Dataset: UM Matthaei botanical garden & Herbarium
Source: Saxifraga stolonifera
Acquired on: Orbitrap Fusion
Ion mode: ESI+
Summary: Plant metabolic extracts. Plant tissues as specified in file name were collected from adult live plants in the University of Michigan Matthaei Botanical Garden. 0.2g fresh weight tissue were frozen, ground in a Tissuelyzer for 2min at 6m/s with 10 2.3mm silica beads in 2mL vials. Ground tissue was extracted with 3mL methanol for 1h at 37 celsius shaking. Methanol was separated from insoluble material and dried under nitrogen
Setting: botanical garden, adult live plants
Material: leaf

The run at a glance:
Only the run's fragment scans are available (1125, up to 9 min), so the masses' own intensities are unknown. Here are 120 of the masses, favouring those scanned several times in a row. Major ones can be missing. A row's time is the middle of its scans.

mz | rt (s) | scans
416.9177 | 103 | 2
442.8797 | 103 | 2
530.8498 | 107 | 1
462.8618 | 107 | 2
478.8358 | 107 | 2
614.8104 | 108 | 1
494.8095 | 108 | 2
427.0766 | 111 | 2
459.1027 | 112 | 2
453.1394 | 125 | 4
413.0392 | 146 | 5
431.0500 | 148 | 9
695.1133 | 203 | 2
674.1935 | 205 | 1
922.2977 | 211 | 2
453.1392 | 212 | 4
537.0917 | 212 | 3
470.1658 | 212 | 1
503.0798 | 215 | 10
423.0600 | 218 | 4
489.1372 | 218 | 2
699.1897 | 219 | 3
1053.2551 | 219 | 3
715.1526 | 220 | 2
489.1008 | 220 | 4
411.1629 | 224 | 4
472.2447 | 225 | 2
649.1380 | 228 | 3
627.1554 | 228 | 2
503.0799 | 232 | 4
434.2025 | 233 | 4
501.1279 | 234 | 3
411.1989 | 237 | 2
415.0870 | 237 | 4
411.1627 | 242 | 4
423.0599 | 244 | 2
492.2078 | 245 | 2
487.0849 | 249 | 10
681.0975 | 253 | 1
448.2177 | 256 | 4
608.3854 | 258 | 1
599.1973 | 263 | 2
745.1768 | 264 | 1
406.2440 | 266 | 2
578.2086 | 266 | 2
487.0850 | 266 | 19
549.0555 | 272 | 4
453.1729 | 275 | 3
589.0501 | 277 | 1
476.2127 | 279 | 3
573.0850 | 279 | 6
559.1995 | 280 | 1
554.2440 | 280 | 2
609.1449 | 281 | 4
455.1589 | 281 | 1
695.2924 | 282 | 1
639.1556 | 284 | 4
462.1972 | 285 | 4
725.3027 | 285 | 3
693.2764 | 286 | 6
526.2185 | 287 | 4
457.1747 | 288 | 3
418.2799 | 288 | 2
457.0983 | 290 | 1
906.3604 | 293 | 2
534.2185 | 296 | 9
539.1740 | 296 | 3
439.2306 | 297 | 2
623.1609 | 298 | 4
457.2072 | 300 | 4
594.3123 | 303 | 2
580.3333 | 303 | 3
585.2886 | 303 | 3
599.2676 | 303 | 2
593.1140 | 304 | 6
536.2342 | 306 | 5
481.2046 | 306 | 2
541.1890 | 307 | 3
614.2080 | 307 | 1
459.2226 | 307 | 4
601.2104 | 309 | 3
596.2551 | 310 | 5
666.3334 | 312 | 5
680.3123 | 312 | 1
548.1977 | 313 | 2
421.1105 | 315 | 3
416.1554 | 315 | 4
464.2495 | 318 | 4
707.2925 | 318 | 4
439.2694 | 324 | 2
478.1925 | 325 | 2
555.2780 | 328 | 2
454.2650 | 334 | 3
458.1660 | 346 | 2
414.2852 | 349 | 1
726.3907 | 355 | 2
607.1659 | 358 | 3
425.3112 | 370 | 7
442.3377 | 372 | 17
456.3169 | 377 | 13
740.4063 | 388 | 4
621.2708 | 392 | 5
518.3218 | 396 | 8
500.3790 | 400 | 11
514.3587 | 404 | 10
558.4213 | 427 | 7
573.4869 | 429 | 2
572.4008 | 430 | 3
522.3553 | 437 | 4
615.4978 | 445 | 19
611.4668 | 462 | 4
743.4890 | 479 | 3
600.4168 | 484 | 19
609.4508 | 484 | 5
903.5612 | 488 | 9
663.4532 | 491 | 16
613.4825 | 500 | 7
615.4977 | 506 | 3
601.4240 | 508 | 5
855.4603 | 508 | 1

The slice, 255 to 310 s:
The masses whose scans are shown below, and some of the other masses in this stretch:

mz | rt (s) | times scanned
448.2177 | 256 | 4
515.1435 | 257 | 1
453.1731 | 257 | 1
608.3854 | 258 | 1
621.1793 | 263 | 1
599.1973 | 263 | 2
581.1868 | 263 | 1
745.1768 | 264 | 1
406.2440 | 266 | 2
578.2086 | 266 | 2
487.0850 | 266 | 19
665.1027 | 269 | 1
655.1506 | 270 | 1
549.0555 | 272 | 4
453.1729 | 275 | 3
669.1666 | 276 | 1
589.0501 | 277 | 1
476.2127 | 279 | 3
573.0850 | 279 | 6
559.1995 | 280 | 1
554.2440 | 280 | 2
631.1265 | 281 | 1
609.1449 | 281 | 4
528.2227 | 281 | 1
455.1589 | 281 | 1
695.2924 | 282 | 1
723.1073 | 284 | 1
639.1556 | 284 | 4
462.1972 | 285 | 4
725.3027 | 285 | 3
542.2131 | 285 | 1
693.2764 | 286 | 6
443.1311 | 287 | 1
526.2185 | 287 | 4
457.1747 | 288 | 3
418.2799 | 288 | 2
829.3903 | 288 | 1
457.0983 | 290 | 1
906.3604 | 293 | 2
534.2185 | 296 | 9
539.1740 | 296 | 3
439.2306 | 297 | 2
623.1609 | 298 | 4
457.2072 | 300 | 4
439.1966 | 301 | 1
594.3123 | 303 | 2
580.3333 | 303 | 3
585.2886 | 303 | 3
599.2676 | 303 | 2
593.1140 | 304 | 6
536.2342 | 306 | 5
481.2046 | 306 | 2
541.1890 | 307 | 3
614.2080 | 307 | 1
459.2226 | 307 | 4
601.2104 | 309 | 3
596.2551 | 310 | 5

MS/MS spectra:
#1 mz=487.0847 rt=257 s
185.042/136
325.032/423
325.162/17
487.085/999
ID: Ion formula C21H20NaO12+; adduct and structure open.
Peak assignments: m/z 487.085 precursor; m/z 325.032 C15H10NaO7+; m/z 185.042 C6H10NaO5+
Ranked candidates for C21H20O12 [M+Na]+: Isoquercitroside, O=c1c(OC2OC(C(O)CO)C(O)C2O)c(-c2ccc(O)c(O)c2)oc2cc(O)cc(O)c12 0.14; Bractein, O=C1C(=Cc2cc(O)c(O)c(O)c2)Oc2cc(O)cc(OC3OC(CO)C(O)C(O)C3O)c21 0.08; not listed 0.78

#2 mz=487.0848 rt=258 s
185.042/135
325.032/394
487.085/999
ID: Ion formula C21H20NaO12+; adduct and structure open.
Peak assignments: m/z 487.085 precursor; m/z 325.032 C15H10NaO7+; m/z 185.042 C6H10NaO5+
Ranked candidates for C21H20O12 [M+Na]+: Isoquercitroside, O=c1c(OC2OC(C(O)CO)C(O)C2O)c(-c2ccc(O)c(O)c2)oc2cc(O)cc(O)c12 0.14; Bractein, O=C1C(=Cc2cc(O)c(O)c(O)c2)Oc2cc(O)cc(OC3OC(CO)C(O)C(O)C3O)c21 0.08; not listed 0.78

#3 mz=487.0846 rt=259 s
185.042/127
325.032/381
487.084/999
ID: Ion formula C21H20NaO12+; adduct and structure open.
Peak assignments: m/z 487.084 precursor; m/z 325.032 C15H10NaO7+; m/z 185.042 C6H10NaO5+
Ranked candidates for C21H20O12 [M+Na]+: Isoquercitroside, O=c1c(OC2OC(C(O)CO)C(O)C2O)c(-c2ccc(O)c(O)c2)oc2cc(O)cc(O)c12 0.14; Bractein, O=C1C(=Cc2cc(O)c(O)c(O)c2)Oc2cc(O)cc(OC3OC(CO)C(O)C(O)C3O)c21 0.08; not listed 0.78

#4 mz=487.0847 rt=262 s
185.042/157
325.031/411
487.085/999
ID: Ion formula C21H20NaO12+; adduct and structure open.
Peak assignments: m/z 487.085 precursor; m/z 325.031 C15H10NaO7+; m/z 185.042 C6H10NaO5+
Ranked candidates for C21H20O12 [M+Na]+: Isoquercitroside, O=c1c(OC2OC(C(O)CO)C(O)C2O)c(-c2ccc(O)c(O)c2)oc2cc(O)cc(O)c12 0.14; Bractein, O=C1C(=Cc2cc(O)c(O)c(O)c2)Oc2cc(O)cc(OC3OC(CO)C(O)C(O)C3O)c21 0.08; not listed 0.78

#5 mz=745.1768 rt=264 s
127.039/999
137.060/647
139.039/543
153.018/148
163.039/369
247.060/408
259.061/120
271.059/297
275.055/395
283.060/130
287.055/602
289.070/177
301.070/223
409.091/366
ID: Ion formula probably C38H33O16+.
Peak assignments: m/z 301.070 C16H13O6+; m/z 287.055 C15H11O6+; m/z 283.060 C16H11O5+; m/z 275.055 C14H11O6+; m/z 259.061 C14H11O5+; m/z 247.060 C13H11O5+; m/z 163.039 C9H7O3+; m/z 153.018 C7H5O4+; m/z 139.039 C7H7O3+; m/z 137.060 C8H9O2+; m/z 127.039 C6H7O3+

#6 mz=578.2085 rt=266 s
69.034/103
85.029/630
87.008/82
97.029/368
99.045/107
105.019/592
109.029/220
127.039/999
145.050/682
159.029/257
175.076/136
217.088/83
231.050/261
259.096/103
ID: C24H36NO15+; most likely C24H32O15 as [M+NH4]+. No structure assigned.
Peak assignments: m/z 259.096 C15H15O4+; m/z 231.050 C9H11O7+; m/z 175.076 C11H11O2+; m/z 159.029 C6H7O5+; m/z 145.050 C6H9O4+; m/z 127.039 C6H7O3+; m/z 109.029 C6H5O2+; m/z 105.019 C3H5O4+; m/z 99.045 C5H7O2+; m/z 97.029 C5H5O2+; m/z 87.008 C3H3O3+; m/z 85.029 C4H5O2+; m/z 69.034 C4H5O+

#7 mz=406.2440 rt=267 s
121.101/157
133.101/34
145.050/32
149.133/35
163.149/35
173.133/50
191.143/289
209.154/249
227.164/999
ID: C19H36NO8+; most likely C19H32O8 as [M+NH4]+. No structure assigned.
Peak assignments: m/z 227.164 C13H23O3+; m/z 209.154 C13H21O2+; m/z 191.143 C13H19O+; m/z 173.133 C13H17+; m/z 121.101 C9H13+

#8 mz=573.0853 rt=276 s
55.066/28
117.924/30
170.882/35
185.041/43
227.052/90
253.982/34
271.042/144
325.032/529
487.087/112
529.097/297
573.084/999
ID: Level 3: C24H22O15 | [M+Na]+ | Quercetin 3-O-malonylglucoside or isomer | O=C(O)CC(=O)OCC1OC(Oc2c(-c3ccc(O)c(O)c3)oc3cc(O)cc(O)c3c2=O)C(O)C(O)C1O.
Peak assignments: m/z 573.084 precursor; m/z 529.097 C23H22NaO13+; m/z 487.087 C21H20NaO12+; m/z 325.032 C15H10NaO7+; m/z 271.042 C9H12NaO8+; m/z 227.052 C8H12NaO6+

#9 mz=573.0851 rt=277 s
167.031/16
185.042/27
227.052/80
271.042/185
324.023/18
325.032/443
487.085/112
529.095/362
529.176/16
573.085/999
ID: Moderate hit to Quercetin 3-O-malonylglucoside, O=C(O)CC(=O)OCC1OC(Oc2c(-c3ccc(O)c(O)c3)oc3cc(O)cc(O)c3c2=O)C(O)C(O)C1O; C24H22O15 as [M+Na]+. The formula is firmer than the structure.
Peak assignments: m/z 573.085 precursor; m/z 529.095 C23H22NaO13+; m/z 487.085 C21H20NaO12+; m/z 325.032 C15H10NaO7+; m/z 271.042 C9H12NaO8+; m/z 185.042 C6H10NaO5+; m/z 167.031 C6H8NaO4+

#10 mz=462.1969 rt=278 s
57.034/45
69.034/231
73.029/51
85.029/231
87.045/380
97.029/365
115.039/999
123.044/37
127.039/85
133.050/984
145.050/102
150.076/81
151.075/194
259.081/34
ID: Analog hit: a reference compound | CC(C)=CCc1cc(OC2OC(COC3OCC(O)(CO)C3O)C(O)C(O)C2O)ccc1O | [M+NH4]+ | delta -28.0313 | -C2H4. Ion C20H32NO11+, neutral C20H28O11. The scaffold is a hypothesis.
Peak assignments: m/z 259.081 C11H15O7+; m/z 151.075 C9H11O2+; m/z 150.076 C5H12NO4+; m/z 145.050 C6H9O4+; m/z 133.050 C5H9O4+; m/z 127.039 C6H7O3+; m/z 123.044 C7H7O2+; m/z 115.039 C5H7O3+; m/z 97.029 C5H5O2+; m/z 87.045 C4H7O2+; m/z 85.029 C4H5O2+; m/z 73.029 C3H5O2+; m/z 69.034 C4H5O+; m/z 57.034 C3H5O+

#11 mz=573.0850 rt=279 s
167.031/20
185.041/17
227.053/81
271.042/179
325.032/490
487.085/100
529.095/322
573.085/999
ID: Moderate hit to Quercetin 3-O-malonylglucoside, C(OC(=O)CC(=O)O)C1OC(Oc2c(-c3ccc(O)c(O)c3)oc3cc(O)cc(O)c3c2=O)C(O)C(O)C1O; C24H22O15 as [M+Na]+. The formula is firmer than the structure.
Peak assignments: m/z 573.085 precursor; m/z 529.095 C23H22NaO13+; m/z 487.085 C21H20NaO12+; m/z 325.032 C15H10NaO7+; m/z 271.042 C9H12NaO8+; m/z 227.053 C8H12NaO6+; m/z 185.041 C6H10NaO5+; m/z 167.031 C6H8NaO4+

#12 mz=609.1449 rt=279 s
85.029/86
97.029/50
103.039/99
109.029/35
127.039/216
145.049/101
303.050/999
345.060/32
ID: Tentatively CC(O)(CC(=O)O)CC(=O)OCC1OC(Oc2c(-c3ccc(O)c(O)c3)oc3cc(O)cc(O)c3c2=O)C(O)C(O)C1O or a related isomer (C27H28O16, [M+H]+).
Peak assignments: m/z 303.050 C15H11O7+; m/z 145.049 C6H9O4+; m/z 127.039 C6H7O3+; m/z 103.039 C4H7O3+; m/z 97.029 C5H5O2+; m/z 85.029 C4H5O2+
Ranked candidates for C27H28O16 [M+H]+: CC(O)(CC(=O)O)CC(=O)OCC1OC(Oc2c(-c3ccc(O)c(O)c3)oc3cc(O)cc(O)c3c2=O)C(O)C(O)C1O 0.34; not listed 0.66

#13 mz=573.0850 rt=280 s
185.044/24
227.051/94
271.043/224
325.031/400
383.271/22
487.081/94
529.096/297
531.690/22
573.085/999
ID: Formula C24H22O15, ion [M+Na]+. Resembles Quercetin 3-O-malonylglucoside (Oc1ccc(-c2oc3cc(O)cc(O)c3c(=O)c2OC2OC(COC(=O)CC(=O)O)C(O)C(O)C2O)cc1O) but not peak for peak; possibly an isomer.
Peak assignments: m/z 573.085 precursor; m/z 529.096 C23H22NaO13+; m/z 325.031 C15H10NaO7+; m/z 271.043 C9H12NaO8+; m/z 185.044 C8H9O5+

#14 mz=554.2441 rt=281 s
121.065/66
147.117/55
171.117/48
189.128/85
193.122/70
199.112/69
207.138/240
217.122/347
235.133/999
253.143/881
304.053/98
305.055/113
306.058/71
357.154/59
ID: C23H40NO14+; most likely C23H36O14 as [M+NH4]+. No structure assigned.
Peak assignments: m/z 357.154 C17H25O8+; m/z 253.143 C14H21O4+; m/z 235.133 C14H19O3+; m/z 217.122 C14H17O2+; m/z 207.138 C13H19O2+; m/z 199.112 C14H15O+; m/z 193.122 C12H17O2+; m/z 189.128 C13H17O+; m/z 171.117 C13H15+; m/z 147.117 C11H15+; m/z 121.065 C8H9O+

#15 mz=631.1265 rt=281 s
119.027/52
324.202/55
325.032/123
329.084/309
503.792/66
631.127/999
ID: Elutes with scan 12, and the two masses fit one molecule, C27H28O16, as [M+H]+ there and [M+Na]+ here. The ion is then C27H28NaO16+.
Peak assignments: m/z 631.127 precursor; m/z 329.084 C12H18NaO9+; m/z 325.032 C15H10NaO7+
Ranked candidates for C27H28O16 [M+Na]+: CC1OC(OCC2OC(Oc3c(-c4ccc(O)c(O)c4)oc4cc(O)cc(O)c4c3=O)C(O)C(O)C2O)C(O)C(O)=C1O 0.12; CC1OC(OCC2OC(Oc3c(-c4ccc(O)c(O)c4)oc4cc(O)cc(O)c4c3=O)C(O)C(O)C2O)C(=O)C(O)C1O 0.04; not listed 0.84

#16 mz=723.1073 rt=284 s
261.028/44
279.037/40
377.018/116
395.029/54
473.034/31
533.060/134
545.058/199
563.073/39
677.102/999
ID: Neutral losses: CH2O2 to 677.102.

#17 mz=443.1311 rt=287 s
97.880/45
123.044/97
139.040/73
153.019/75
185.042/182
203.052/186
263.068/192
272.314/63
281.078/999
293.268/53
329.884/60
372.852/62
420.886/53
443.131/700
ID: C21H24NaO9+; most likely C21H24O9 as [M+Na]+. No structure assigned.
Peak assignments: m/z 443.131 precursor; m/z 281.078 C15H14NaO4+; m/z 263.068 C15H12NaO3+; m/z 203.052 C6H12NaO6+; m/z 185.042 C6H10NaO5+; m/z 153.019 C7H5O4+; m/z 139.040 C7H7O3+; m/z 123.044 C7H7O2+

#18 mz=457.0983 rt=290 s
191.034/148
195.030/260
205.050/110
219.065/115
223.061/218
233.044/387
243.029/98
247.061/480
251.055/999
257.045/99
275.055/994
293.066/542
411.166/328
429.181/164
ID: No annotation.

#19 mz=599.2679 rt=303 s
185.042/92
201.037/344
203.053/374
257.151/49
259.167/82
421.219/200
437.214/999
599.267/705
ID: C27H44NaO13+; most likely C27H44O13 as [M+Na]+. No structure assigned. Class: Prenol lipids.
Peak assignments: m/z 599.267 precursor; m/z 437.214 C21H34NaO8+; m/z 259.167 C15H24NaO2+; m/z 257.151 C15H22NaO2+; m/z 203.053 C6H12NaO6+; m/z 201.037 C6H10NaO6+; m/z 185.042 C6H10NaO5+

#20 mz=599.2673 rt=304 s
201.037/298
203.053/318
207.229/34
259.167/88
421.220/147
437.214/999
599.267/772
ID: C27H44NaO13+; most likely C27H44O13 as [M+Na]+. No structure assigned.
Peak assignments: m/z 599.267 precursor; m/z 437.214 C21H34NaO8+; m/z 421.220 C21H34NaO7+; m/z 259.167 C15H24NaO2+; m/z 203.053 C6H12NaO6+; m/z 201.037 C6H10NaO6+

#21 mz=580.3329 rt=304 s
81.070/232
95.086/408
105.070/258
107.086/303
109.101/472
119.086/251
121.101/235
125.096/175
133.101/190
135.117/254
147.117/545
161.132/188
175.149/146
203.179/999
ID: C27H50NO12+; most likely C27H46O12 as [M+NH4]+. No structure assigned.
Peak assignments: m/z 203.179 C15H23+; m/z 175.149 C13H19+; m/z 161.132 C12H17+; m/z 147.117 C11H15+; m/z 135.117 C10H15+; m/z 133.101 C10H13+; m/z 125.096 C8H13O+; m/z 121.101 C9H13+; m/z 119.086 C9H11+; m/z 109.101 C8H13+; m/z 107.086 C8H11+; m/z 105.070 C8H9+; m/z 95.086 C7H11+; m/z 81.070 C6H9+

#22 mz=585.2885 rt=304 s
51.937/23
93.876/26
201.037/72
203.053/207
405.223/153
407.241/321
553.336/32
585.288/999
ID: Appears at about the same time as scan 21, and together they fit one molecule, C27H46O12, as [M+NH4]+ there and [M+Na]+ here. The ion is then C27H46NaO12+.
Peak assignments: m/z 585.288 precursor; m/z 407.241 C21H36NaO6+; m/z 203.053 C6H12NaO6+; m/z 201.037 C6H10NaO6+

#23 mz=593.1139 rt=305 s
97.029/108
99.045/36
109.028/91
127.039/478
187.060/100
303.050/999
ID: Ion formula C26H25O16+; adduct and structure open. Class: Flavonoids.
Peak assignments: m/z 303.050 C15H11O7+; m/z 187.060 C8H11O5+; m/z 127.039 C6H7O3+; m/z 109.028 C6H5O2+; m/z 97.029 C5H5O2+

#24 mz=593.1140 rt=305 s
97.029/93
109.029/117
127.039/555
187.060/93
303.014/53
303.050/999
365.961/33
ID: C26H25O16+; most likely C26H24O16 as [M+H]+. No structure assigned.
Peak assignments: m/z 303.050 C15H11O7+; m/z 187.060 C8H11O5+; m/z 127.039 C6H7O3+; m/z 109.029 C6H5O2+; m/z 97.029 C5H5O2+

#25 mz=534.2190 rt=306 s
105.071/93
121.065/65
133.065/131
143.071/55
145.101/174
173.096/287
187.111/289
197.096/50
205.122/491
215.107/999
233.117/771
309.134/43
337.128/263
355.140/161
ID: C23H36NO13+; most likely C23H32O13 as [M+NH4]+. No structure assigned.
Peak assignments: m/z 355.140 C17H23O8+; m/z 337.128 C17H21O7+; m/z 309.134 C16H21O6+; m/z 233.117 C14H17O3+; m/z 215.107 C14H15O2+; m/z 205.122 C13H17O2+; m/z 197.096 C14H13O+; m/z 187.111 C13H15O+; m/z 173.096 C12H13O+; m/z 145.101 C11H13+; m/z 143.071 C7H11O3+; m/z 133.065 C9H9O+; m/z 121.065 C8H9O+; m/z 105.071 C8H9+

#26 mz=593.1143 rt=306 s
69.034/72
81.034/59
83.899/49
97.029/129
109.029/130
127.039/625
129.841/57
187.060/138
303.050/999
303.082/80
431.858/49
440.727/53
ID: C26H25O16+; most likely C26H24O16 as [M+H]+. No structure assigned.
Peak assignments: m/z 303.050 C15H11O7+; m/z 187.060 C8H11O5+; m/z 127.039 C6H7O3+; m/z 109.029 C6H5O2+; m/z 97.029 C5H5O2+; m/z 81.034 C5H5O+; m/z 69.034 C4H5O+

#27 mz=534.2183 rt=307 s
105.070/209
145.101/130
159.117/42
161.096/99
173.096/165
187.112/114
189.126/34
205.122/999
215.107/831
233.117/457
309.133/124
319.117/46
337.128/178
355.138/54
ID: C23H36NO13+; most likely C23H32O13 as [M+NH4]+. No structure assigned.
Peak assignments: m/z 355.138 C17H23O8+; m/z 309.133 C16H21O6+; m/z 233.117 C14H17O3+; m/z 215.107 C14H15O2+; m/z 205.122 C13H17O2+; m/z 187.112 C13H15O+; m/z 173.096 C12H13O+; m/z 161.096 C11H13O+; m/z 159.117 C12H15+; m/z 145.101 C11H13+; m/z 105.070 C8H9+

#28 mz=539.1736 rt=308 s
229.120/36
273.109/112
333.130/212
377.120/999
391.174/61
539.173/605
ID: Elutes with scan 25, and the two masses fit one molecule, C23H32O13, as [M+NH4]+ there and [M+Na]+ here. So this ion is probably C23H32NaO13+.
Peak assignments: m/z 539.173 precursor; m/z 391.174 C19H28NaO7+; m/z 377.120 C17H22NaO8+; m/z 333.130 C16H22NaO6+

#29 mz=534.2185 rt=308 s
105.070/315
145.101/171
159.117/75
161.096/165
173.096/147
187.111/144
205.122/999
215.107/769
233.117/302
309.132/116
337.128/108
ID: C23H36NO13+; most likely C23H32O13 as [M+NH4]+. No structure assigned.
Peak assignments: m/z 337.128 C17H21O7+; m/z 233.117 C14H17O3+; m/z 215.107 C14H15O2+; m/z 205.122 C13H17O2+; m/z 187.111 C13H15O+; m/z 173.096 C12H13O+; m/z 161.096 C11H13O+; m/z 159.117 C12H15+; m/z 145.101 C11H13+; m/z 105.070 C8H9+

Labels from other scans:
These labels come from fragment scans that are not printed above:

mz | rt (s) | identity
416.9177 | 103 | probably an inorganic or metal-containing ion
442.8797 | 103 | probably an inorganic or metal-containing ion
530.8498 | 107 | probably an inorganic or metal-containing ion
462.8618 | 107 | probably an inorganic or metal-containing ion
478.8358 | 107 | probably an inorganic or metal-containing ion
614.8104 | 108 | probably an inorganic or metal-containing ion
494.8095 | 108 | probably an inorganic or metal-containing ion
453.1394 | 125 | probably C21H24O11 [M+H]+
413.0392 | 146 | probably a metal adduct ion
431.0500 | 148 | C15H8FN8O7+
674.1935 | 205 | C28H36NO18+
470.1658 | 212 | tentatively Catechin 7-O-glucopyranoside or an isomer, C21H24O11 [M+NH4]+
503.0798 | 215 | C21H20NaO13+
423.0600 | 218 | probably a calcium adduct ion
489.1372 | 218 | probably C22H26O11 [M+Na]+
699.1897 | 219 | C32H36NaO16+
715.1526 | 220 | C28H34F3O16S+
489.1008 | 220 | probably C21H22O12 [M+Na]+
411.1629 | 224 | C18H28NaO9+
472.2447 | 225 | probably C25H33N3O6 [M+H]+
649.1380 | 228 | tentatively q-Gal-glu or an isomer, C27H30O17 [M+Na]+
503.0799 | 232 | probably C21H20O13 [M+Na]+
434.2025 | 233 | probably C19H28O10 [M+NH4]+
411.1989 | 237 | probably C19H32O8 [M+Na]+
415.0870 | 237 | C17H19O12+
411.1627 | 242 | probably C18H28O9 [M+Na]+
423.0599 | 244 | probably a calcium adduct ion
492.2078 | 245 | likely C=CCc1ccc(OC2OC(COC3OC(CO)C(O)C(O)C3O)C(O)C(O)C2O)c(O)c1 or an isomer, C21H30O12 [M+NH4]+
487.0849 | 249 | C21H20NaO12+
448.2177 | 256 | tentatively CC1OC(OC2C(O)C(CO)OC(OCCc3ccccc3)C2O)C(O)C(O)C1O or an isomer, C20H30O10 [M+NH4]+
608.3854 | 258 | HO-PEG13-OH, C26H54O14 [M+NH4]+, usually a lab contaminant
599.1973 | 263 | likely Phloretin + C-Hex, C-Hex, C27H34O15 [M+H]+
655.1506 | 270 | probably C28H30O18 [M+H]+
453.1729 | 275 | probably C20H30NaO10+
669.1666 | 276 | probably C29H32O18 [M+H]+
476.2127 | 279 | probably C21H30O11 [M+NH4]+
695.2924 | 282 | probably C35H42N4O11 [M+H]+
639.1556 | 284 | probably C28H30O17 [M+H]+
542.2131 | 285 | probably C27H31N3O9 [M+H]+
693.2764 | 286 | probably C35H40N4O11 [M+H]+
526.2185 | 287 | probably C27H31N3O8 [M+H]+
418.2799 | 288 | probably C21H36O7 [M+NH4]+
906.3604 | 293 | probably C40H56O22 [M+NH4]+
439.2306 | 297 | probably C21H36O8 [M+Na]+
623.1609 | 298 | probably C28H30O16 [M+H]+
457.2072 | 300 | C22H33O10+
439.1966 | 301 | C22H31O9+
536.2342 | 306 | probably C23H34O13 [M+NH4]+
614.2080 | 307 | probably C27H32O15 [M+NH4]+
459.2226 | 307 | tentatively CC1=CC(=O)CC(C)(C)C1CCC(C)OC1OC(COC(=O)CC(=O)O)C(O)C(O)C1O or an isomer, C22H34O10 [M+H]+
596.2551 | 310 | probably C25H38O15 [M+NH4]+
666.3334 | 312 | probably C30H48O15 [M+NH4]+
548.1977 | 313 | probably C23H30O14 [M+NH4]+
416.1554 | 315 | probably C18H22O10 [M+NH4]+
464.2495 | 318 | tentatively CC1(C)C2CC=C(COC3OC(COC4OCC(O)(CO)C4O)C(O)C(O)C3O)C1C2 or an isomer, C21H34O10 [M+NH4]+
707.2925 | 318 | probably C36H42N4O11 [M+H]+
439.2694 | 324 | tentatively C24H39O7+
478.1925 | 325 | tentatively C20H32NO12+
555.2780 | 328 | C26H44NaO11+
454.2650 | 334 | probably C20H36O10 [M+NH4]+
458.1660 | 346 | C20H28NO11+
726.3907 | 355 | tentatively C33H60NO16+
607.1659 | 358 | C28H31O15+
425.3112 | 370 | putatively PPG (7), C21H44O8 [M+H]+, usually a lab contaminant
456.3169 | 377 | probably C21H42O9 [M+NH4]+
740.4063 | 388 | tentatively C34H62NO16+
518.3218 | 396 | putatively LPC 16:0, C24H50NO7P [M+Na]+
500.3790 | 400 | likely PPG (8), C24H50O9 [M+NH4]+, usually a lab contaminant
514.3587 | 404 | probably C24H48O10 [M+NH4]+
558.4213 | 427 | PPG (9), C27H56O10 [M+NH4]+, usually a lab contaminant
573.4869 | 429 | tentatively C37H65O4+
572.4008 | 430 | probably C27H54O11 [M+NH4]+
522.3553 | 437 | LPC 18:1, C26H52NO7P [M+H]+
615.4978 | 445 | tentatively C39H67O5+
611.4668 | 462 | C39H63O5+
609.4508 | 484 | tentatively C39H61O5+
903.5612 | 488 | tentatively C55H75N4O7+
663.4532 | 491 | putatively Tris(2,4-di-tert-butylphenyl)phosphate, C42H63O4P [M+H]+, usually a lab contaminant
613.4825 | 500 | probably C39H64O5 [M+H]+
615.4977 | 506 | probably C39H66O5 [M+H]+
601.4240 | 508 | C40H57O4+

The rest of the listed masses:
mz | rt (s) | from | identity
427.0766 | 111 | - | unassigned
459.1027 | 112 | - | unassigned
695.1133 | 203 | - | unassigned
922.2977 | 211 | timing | probably [2M+NH4]+ of the molecule that gives 470.1658 (tentatively Catechin 7-O-glucopyranoside or an isomer)
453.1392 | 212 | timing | probably [M+H]+ of the molecule that gives 470.1658 (tentatively Catechin 7-O-glucopyranoside or an isomer)
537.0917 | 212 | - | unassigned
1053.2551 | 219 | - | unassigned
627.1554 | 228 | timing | probably [M+H]+ of the molecule that gives 649.1380 (tentatively q-Gal-glu or an isomer)
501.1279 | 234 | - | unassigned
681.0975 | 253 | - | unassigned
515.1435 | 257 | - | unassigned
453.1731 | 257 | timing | probably [M+Na]+ of the molecule that gives 448.2177 (C20H30O10)
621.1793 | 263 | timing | probably [M+Na]+ of the molecule that gives 599.1973 (likely Phloretin + C-Hex, C-Hex)
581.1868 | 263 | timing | probably [M+H-H2O]+ of the molecule that gives 599.1973 (likely Phloretin + C-Hex, C-Hex)
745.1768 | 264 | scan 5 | tentatively C38H33O16+
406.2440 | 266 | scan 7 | probably C19H32O8 [M+NH4]+
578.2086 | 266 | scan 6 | probably C24H32O15 [M+NH4]+
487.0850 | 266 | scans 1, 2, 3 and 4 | C21H20NaO12+
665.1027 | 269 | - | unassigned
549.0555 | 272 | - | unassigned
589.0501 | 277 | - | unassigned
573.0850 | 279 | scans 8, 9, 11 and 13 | tentatively Quercetin 3-O-malonylglucoside or an isomer, C24H22O15 [M+Na]+
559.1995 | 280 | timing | probably [M+Na]+ of the molecule that gives 554.2440 (C23H36O14)
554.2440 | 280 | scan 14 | probably C23H36O14 [M+NH4]+
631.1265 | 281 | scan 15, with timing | probably [M+Na]+ of the molecule that gives 609.1449 (C27H28O16)
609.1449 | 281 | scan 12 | tentatively CC(O)(CC(=O)O)CC(=O)OCC1OC(Oc2c(-c3ccc(O)c(O)c3)oc3cc(O)cc(O)c3c2=O)C(O)C(O)C1O or an isomer, C27H28O16 [M+H]+
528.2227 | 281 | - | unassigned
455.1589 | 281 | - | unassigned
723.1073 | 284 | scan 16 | unassigned
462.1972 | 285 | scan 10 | probably C20H28O11 [M+NH4]+
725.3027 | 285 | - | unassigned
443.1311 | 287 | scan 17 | probably C21H24O9 [M+Na]+
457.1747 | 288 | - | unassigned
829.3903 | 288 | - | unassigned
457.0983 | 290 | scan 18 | unassigned
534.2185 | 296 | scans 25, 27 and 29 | probably C23H32O13 [M+NH4]+
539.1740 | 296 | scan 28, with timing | probably [M+Na]+ of the molecule that gives 534.2185 (C23H32O13)
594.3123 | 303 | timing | probably [M+NH4]+ of the molecule that gives 599.2676 (C27H44O13)
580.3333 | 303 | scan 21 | probably C27H46O12 [M+NH4]+
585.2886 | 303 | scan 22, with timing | probably [M+Na]+ of the molecule that gives 580.3333 (C27H46O12)
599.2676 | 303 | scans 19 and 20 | probably C27H44O13 [M+Na]+
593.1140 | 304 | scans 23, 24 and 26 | probably C26H24O16 [M+H]+
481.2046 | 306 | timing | probably [M+Na]+ of the molecule that gives 459.2226 (C22H34O10)
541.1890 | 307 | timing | probably [M+Na]+ of the molecule that gives 536.2342 (C23H34O13)
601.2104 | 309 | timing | probably [M+Na]+ of the molecule that gives 596.2551 (C25H38O15)
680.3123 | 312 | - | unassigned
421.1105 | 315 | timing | probably [M+Na]+ of the molecule that gives 416.1554 (C18H22O10)
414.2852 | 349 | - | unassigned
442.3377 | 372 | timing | probably [M+NH4]+ of the molecule that gives 425.3112 (putatively PPG (7)), usually a lab contaminant
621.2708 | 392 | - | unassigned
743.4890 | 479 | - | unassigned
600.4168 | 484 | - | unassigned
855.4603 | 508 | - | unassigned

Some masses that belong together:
- At 212 s, 3 masses probably come from one molecule, tentatively Catechin 7-O-glucopyranoside or an isomer (C21H24O11): 470.1658 [M+NH4]+, 453.1392 [M+H]+ and 922.2977 [2M+NH4]+.
- At 228 s, 2 masses probably come from one molecule, tentatively q-Gal-glu or an isomer (C27H30O17): 649.1380 [M+Na]+ and 627.1554 [M+H]+.
- At 256 s, 2 masses probably come from one molecule, tentatively CC1OC(OC2C(O)C(CO)OC(OCCc3ccccc3)C2O)C(O)C(O)C1O or an isomer (C20H30O10): 448.2177 [M+NH4]+ and 453.1731 [M+Na]+.
- At 263 s, 3 masses probably come from one molecule, likely Phloretin + C-Hex, C-Hex (C27H34O15): 599.1973 [M+H]+, 621.1793 [M+Na]+ and 581.1868 [M+H-H2O]+.
- At 280 s, 2 masses probably come from one molecule, C23H36O14: 554.2440 [M+NH4]+ and 559.1995 [M+Na]+.
- At 281 s, 2 masses probably come from one molecule, tentatively CC(O)(CC(=O)O)CC(=O)OCC1OC(Oc2c(-c3ccc(O)c(O)c3)oc3cc(O)cc(O)c3c2=O)C(O)C(O)C1O or an isomer (C27H28O16): 609.1449 [M+H]+ and 631.1265 [M+Na]+.
- At 296 s, 2 masses probably come from one molecule, C23H32O13: 534.2185 [M+NH4]+ and 539.1740 [M+Na]+.
- At 303 s, 2 masses probably come from one molecule, C27H46O12: 580.3333 [M+NH4]+ and 585.2886 [M+Na]+.
- At 303 s, 2 masses probably come from one molecule, C27H44O13: 599.2676 [M+Na]+ and 594.3123 [M+NH4]+.
- At 306 s, 2 masses probably come from one molecule, C23H34O13: 536.2342 [M+NH4]+ and 541.1890 [M+Na]+.
- At 307 s, 2 masses probably come from one molecule, tentatively CC1=CC(=O)CC(C)(C)C1CCC(C)OC1OC(COC(=O)CC(=O)O)C(O)C(O)C1O or an isomer (C22H34O10): 459.2226 [M+H]+ and 481.2046 [M+Na]+.
- At 310 s, 2 masses probably come from one molecule, C25H38O15: 596.2551 [M+NH4]+ and 601.2104 [M+Na]+.
- At 315 s, 2 masses probably come from one molecule, C18H22O10: 416.1554 [M+NH4]+ and 421.1105 [M+Na]+.
- At 370 s, 2 masses probably come from one molecule, putatively PPG (7) (C21H44O8), usually a lab contaminant: 425.3112 [M+H]+ and 442.3377 [M+NH4]+.